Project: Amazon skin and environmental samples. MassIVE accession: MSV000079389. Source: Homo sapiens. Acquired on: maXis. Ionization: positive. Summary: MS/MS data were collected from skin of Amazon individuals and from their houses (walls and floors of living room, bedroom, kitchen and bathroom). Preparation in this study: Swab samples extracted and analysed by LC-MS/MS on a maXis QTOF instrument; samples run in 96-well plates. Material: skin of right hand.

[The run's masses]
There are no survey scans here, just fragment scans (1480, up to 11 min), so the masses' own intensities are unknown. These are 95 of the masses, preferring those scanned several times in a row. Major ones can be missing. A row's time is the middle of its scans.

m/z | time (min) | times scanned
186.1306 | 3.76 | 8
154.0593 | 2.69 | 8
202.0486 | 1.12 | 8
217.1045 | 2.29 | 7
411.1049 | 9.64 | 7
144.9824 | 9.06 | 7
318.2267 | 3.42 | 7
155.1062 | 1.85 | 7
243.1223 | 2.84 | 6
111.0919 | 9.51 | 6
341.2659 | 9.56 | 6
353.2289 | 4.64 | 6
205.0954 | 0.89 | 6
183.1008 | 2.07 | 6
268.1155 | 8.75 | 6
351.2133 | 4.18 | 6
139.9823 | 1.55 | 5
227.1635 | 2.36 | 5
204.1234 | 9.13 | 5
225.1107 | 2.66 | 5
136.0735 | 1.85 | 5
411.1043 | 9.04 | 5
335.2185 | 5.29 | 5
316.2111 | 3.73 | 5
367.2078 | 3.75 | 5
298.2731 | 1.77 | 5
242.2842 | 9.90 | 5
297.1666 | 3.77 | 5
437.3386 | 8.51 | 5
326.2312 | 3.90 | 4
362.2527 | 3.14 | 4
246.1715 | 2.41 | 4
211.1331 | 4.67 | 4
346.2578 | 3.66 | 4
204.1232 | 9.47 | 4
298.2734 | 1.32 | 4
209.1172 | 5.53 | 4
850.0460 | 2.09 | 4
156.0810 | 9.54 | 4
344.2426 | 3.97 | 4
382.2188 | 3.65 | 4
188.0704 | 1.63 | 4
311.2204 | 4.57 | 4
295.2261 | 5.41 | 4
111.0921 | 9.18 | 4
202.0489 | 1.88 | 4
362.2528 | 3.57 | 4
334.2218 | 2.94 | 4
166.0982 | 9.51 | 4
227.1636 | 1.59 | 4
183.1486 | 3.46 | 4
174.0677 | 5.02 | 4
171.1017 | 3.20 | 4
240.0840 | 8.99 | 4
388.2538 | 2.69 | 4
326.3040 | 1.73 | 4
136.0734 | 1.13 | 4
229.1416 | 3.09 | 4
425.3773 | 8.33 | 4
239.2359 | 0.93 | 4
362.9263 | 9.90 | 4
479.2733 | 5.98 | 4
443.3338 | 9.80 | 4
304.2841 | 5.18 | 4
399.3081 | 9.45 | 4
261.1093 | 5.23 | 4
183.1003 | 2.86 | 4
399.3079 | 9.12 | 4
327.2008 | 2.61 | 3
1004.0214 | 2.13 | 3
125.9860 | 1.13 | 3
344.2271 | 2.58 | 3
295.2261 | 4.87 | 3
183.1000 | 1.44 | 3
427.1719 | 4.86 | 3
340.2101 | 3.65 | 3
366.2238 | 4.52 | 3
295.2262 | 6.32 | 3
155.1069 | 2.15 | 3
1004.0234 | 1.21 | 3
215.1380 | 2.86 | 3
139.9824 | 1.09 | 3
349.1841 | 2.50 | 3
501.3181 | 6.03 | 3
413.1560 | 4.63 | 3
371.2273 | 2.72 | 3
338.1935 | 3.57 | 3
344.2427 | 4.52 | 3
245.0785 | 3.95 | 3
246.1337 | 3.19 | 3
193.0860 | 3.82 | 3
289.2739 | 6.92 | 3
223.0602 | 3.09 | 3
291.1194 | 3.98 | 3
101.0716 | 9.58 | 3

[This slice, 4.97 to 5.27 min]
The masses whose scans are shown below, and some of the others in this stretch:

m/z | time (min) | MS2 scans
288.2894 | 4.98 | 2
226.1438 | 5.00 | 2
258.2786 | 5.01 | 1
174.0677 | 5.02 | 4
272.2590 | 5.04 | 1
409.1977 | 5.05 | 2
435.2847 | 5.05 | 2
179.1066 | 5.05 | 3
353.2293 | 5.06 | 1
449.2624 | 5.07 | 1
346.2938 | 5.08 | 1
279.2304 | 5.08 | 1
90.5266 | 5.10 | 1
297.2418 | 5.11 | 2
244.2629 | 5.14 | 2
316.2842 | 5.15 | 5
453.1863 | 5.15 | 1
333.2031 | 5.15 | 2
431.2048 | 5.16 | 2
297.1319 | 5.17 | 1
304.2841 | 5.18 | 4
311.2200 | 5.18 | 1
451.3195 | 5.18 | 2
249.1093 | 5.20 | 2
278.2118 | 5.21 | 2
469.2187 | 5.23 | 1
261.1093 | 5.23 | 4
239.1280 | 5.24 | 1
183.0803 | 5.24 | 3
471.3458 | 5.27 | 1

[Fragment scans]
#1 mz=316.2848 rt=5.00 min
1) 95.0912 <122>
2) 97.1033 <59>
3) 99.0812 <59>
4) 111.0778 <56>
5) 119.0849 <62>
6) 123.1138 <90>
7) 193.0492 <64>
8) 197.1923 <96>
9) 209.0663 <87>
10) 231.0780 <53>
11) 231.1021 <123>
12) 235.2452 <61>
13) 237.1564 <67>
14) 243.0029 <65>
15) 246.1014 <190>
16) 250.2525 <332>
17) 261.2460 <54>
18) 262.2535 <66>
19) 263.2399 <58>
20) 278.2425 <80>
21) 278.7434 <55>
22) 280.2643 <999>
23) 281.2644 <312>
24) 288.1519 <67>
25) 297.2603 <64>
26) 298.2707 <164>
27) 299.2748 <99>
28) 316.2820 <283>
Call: The ion is C18H38NO3+. Confidence 0.99.
Possible structures (probability): 0.09 FA 18:1+1O, CCCCCCCCC1OC1CCCCCCCC(=O)O as [M+NH4]+; 0.05 Prosopine, CC(O)CCCCCCCCCCC1CCC(O)C(CO)N1 as [M+H]+; 0.86 none of these
Annotated peaks: 99.0812 C6H11O+; 119.0849 C9H11+; 250.2525 C17H32N+; 262.2535 C18H32N+; 280.2643 C18H34NO+; 316.2820 precursor

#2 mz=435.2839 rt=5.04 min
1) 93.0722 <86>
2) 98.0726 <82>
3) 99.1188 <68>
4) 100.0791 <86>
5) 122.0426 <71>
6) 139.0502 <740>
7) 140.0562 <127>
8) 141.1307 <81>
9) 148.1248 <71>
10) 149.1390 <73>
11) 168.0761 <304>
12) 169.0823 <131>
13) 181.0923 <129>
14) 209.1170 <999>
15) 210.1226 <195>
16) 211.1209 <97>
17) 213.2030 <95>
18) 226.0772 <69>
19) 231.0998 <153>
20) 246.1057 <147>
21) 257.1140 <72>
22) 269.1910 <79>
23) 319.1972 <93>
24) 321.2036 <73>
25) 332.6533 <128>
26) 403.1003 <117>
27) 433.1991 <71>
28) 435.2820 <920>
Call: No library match. Formula: undetermined. By mass alone: 168.0761 C7H10N3O2+, 149.1390 C5H17N4O+.

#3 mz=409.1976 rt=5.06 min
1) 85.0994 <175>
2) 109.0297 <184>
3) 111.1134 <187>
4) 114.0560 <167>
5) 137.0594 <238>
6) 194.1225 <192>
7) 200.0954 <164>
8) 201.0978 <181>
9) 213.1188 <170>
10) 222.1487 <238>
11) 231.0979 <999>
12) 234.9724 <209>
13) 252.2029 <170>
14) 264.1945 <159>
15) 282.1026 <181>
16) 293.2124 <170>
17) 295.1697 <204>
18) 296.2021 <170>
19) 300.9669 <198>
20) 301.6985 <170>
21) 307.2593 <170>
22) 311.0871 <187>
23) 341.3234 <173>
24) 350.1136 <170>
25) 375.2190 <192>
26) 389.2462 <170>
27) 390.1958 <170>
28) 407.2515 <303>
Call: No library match. Formula: undetermined. By mass alone: 114.0560 C5H8NO2+.

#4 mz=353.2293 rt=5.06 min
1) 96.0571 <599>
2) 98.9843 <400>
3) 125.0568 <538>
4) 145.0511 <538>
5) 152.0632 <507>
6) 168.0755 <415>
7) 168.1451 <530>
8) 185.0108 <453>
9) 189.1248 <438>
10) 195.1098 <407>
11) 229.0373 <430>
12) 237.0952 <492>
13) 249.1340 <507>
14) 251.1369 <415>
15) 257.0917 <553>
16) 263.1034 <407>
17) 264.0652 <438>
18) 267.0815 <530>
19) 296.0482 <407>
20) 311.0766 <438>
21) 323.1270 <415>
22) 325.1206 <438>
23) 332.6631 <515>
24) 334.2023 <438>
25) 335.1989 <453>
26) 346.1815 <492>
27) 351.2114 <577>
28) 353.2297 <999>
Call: Best ion formula, uncertain: C18H34NaO5+. This ion alone may not settle the call. Some main peaks are unassigned, so the spectrum may be mixed.

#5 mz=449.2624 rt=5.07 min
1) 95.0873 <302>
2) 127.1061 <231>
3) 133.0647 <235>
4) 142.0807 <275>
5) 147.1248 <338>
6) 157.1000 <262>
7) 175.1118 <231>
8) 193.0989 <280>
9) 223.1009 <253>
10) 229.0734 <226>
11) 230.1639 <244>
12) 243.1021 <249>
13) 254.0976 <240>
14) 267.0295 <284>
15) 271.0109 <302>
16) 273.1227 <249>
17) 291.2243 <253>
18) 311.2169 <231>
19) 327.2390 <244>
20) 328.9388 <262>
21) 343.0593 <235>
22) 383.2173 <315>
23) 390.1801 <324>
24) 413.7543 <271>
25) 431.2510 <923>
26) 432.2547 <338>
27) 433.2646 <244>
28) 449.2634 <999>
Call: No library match. Formula: undetermined. Losses from the precursor: H2O to 431.2510. By mass alone: 147.1248 C5H15N4O+.

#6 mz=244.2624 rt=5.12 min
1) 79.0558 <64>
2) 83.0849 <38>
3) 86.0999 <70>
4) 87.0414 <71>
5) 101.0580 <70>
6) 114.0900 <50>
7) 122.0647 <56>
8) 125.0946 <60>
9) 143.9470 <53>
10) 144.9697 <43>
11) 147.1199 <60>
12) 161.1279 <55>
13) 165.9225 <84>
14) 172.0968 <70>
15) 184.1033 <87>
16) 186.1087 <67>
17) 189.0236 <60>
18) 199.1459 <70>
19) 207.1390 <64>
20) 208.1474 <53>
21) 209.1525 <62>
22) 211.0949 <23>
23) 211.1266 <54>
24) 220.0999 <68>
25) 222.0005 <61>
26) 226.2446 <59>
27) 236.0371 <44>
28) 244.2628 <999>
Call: Best ion formula, uncertain: C15H34NO+. This scan alone may not settle the call.

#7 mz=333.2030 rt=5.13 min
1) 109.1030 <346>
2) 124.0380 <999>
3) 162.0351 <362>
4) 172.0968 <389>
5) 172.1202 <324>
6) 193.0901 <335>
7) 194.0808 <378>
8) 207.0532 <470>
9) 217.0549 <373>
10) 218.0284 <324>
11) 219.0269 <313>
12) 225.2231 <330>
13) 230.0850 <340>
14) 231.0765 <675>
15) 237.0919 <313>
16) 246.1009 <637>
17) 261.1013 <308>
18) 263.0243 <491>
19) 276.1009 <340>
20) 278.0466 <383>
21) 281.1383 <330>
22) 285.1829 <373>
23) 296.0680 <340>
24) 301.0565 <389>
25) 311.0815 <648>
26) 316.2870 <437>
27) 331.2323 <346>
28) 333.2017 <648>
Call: The ion is C18H30NaO4+. This ion alone may not settle the call. Some main peaks are unassigned, so the spectrum may be mixed.

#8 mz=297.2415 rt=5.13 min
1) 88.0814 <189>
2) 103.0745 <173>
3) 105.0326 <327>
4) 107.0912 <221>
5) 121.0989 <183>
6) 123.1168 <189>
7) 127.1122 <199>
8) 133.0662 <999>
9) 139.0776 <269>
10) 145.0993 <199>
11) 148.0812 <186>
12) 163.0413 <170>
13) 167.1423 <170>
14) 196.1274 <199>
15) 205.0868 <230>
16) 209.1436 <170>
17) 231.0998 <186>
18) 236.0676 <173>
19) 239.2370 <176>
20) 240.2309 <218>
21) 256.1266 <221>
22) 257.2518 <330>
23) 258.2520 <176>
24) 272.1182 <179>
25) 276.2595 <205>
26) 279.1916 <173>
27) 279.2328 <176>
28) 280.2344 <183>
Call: Best ion formula, uncertain: C18H33O3+. Some main peaks are unassigned, so the spectrum may be mixed.

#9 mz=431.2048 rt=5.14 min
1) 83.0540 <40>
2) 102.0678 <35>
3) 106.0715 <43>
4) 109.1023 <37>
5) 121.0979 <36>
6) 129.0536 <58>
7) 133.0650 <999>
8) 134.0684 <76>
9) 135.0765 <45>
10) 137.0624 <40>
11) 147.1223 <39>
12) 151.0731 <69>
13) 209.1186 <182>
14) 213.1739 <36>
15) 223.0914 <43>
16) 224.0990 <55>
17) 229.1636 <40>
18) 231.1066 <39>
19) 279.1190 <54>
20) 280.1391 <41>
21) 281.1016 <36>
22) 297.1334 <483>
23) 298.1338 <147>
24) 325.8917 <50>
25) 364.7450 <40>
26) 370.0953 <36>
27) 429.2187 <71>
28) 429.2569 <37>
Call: Best ion formula, uncertain: C24H31O7+. This scan alone may not settle the call. Confidence 0.71.
Annotated peaks: 129.0536 C6H9O3+; 133.0650 C9H9O+; 209.1186 C12H17O3+; 297.1334 C15H21O6+

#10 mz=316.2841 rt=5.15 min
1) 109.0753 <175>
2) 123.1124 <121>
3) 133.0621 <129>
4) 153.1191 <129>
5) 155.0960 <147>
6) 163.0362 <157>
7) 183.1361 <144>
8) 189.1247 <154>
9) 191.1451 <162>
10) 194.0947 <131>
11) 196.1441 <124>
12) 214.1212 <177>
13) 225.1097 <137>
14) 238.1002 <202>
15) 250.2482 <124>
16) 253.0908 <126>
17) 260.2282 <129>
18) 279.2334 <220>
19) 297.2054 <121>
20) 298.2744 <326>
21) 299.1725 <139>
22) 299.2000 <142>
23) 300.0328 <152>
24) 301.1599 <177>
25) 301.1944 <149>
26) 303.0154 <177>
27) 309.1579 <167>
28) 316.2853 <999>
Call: Best ion formula, uncertain: C18H38NO3+. Some main peaks are unassigned, so the spectrum may be mixed.

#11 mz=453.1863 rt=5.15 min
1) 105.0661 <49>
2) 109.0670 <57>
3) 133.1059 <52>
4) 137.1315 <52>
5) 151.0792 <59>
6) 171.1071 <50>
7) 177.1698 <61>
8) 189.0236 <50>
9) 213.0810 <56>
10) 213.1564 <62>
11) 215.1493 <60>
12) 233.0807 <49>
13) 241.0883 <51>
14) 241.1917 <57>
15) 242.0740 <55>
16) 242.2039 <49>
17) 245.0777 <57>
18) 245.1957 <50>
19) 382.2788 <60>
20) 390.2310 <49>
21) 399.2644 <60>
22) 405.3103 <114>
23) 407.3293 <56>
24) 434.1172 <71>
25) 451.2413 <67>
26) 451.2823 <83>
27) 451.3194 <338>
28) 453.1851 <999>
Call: Best ion formula, uncertain: C24H30NaO7+. This ion alone may not settle the call.

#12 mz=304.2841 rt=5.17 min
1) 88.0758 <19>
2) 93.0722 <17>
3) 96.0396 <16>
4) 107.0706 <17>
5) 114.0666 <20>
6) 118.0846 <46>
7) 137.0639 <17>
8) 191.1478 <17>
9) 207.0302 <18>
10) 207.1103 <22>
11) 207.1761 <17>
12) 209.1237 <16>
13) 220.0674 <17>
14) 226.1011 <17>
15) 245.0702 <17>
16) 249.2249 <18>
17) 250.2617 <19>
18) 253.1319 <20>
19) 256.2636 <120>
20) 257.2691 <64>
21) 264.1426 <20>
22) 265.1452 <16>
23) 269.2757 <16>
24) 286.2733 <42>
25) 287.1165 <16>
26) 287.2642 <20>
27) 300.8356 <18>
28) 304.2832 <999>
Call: Best ion formula, uncertain: C17H38NO3+.

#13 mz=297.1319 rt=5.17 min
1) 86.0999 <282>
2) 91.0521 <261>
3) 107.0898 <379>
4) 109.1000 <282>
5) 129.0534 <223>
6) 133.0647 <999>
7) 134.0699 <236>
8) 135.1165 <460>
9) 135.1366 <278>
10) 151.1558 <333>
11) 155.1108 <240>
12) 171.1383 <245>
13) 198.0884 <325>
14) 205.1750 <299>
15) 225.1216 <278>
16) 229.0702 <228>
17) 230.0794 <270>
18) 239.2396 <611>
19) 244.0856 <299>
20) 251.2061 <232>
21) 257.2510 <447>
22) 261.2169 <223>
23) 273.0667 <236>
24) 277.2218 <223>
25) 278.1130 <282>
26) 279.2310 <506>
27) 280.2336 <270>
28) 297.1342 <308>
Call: Best ion formula, uncertain: C13H22NaO6+. The call may need more than this one scan. Some main peaks are unassigned, so the spectrum may be mixed.

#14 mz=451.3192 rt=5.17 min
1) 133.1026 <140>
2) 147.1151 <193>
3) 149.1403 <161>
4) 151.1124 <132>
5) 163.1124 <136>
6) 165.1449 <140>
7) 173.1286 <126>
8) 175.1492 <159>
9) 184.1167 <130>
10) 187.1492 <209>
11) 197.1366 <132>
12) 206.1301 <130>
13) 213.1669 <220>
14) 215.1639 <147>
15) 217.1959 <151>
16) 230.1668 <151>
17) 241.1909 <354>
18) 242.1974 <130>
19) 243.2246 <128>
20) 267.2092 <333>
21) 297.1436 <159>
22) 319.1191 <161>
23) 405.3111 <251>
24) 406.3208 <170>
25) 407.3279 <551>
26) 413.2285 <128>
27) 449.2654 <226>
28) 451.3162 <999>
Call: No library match. Formula: undetermined. Losses from the precursor: CO2 to 407.3279, CH2O2 to 405.3111. By mass alone: 163.1124 C11H15O+, 151.1124 C10H15O+, 149.1403 C5H17N4O+.

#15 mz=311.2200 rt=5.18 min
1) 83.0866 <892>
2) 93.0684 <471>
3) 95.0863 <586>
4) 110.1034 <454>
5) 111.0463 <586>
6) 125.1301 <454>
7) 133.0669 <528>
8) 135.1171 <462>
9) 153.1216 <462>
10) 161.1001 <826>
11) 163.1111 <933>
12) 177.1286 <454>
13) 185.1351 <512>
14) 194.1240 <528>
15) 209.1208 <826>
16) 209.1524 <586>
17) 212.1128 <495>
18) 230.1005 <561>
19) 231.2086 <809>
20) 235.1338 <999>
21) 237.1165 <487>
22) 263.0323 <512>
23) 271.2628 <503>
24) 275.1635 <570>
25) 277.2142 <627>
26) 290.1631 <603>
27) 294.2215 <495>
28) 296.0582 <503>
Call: Best ion formula, uncertain: C18H31O4+. This scan alone may not settle the call. Some main peaks are unassigned, so the spectrum may be mixed.

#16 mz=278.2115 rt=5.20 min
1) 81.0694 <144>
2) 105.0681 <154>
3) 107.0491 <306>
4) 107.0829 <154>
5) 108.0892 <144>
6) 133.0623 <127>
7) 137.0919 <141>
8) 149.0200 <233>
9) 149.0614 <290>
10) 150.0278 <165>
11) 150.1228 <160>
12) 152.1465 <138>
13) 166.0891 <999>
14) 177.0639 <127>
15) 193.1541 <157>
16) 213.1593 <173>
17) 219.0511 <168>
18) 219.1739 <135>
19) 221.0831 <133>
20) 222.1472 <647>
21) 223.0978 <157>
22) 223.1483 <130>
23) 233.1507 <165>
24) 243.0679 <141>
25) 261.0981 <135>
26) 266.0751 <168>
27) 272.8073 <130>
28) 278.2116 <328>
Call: Best ion formula, uncertain: C17H28NO2+. Some main peaks are unassigned, so the spectrum may be mixed.

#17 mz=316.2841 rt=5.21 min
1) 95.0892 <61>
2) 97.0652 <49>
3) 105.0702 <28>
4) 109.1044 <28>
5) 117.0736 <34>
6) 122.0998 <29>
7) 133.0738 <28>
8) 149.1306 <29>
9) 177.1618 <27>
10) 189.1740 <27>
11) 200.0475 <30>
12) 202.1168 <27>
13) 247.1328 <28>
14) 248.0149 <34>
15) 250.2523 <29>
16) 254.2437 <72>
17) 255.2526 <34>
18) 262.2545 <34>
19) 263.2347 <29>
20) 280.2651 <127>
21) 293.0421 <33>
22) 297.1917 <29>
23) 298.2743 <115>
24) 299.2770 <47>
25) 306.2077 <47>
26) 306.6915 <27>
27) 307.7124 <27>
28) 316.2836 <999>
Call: Best ion formula, uncertain: C18H38NO3+.

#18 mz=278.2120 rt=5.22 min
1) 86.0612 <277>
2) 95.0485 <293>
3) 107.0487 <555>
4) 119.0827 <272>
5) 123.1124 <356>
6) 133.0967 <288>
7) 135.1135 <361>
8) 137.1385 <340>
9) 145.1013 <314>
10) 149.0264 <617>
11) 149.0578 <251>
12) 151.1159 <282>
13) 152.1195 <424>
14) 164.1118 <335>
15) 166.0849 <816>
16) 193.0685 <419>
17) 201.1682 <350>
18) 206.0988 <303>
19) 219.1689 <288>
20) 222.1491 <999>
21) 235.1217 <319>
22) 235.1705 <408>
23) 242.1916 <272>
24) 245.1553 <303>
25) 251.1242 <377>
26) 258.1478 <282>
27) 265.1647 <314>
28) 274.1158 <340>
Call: Ion C17H28NO2+, likely [M+H]+ of C17H27NO2; structure open. Some main peaks are unassigned, so the spectrum may be mixed.

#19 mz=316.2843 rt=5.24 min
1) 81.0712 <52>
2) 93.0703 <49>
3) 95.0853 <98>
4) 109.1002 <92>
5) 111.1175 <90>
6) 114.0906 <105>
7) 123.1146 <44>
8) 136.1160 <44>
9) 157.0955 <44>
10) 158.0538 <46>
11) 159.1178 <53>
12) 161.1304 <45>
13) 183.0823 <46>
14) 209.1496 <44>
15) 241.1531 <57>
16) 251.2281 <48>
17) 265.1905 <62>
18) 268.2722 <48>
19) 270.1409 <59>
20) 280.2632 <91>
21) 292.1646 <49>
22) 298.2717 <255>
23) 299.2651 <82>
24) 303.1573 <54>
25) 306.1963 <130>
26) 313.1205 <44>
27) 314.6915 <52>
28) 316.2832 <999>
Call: Best ion formula, uncertain: C18H38NO3+.

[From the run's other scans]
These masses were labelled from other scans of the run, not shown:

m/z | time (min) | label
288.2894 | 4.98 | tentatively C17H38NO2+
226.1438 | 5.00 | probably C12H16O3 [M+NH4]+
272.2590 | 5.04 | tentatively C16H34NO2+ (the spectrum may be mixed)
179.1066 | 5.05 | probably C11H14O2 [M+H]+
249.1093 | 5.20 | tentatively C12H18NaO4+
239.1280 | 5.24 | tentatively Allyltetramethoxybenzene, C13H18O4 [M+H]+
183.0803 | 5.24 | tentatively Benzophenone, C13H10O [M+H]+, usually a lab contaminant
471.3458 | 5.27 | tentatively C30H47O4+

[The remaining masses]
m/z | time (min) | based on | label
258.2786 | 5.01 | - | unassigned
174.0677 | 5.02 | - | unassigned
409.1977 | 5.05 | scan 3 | unassigned
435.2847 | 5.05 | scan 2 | unassigned
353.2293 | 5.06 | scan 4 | tentatively C18H34NaO5+ (the spectrum may be mixed)
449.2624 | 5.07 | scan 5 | unassigned
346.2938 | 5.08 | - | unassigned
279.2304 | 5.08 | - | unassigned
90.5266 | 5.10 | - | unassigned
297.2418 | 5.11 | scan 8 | tentatively C18H33O3+ (the spectrum may be mixed)
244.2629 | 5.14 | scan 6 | tentatively C15H34NO+
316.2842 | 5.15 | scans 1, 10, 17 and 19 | C18H38NO3+
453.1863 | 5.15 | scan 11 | tentatively C24H30NaO7+
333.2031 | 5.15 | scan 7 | probably C18H30NaO4+ (the spectrum may be mixed)
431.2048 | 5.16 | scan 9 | tentatively C24H31O7+
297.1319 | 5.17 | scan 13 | tentatively C13H22NaO6+ (the spectrum may be mixed)
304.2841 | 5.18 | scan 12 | tentatively C17H38NO3+
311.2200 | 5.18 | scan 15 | tentatively C18H31O4+ (the spectrum may be mixed)
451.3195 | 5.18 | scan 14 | unassigned
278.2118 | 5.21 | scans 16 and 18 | probably C17H27NO2 [M+H]+ (the spectrum may be mixed)
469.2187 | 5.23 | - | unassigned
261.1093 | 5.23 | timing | probably [M+Na]+ of the molecule that gives 239.1280 (tentatively Allyltetramethoxybenzene)

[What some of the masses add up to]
- At 5.24 min, 2 masses probably come from one molecule, tentatively Allyltetramethoxybenzene (C13H18O4): 239.1280 [M+H]+ and 261.1093 [M+Na]+.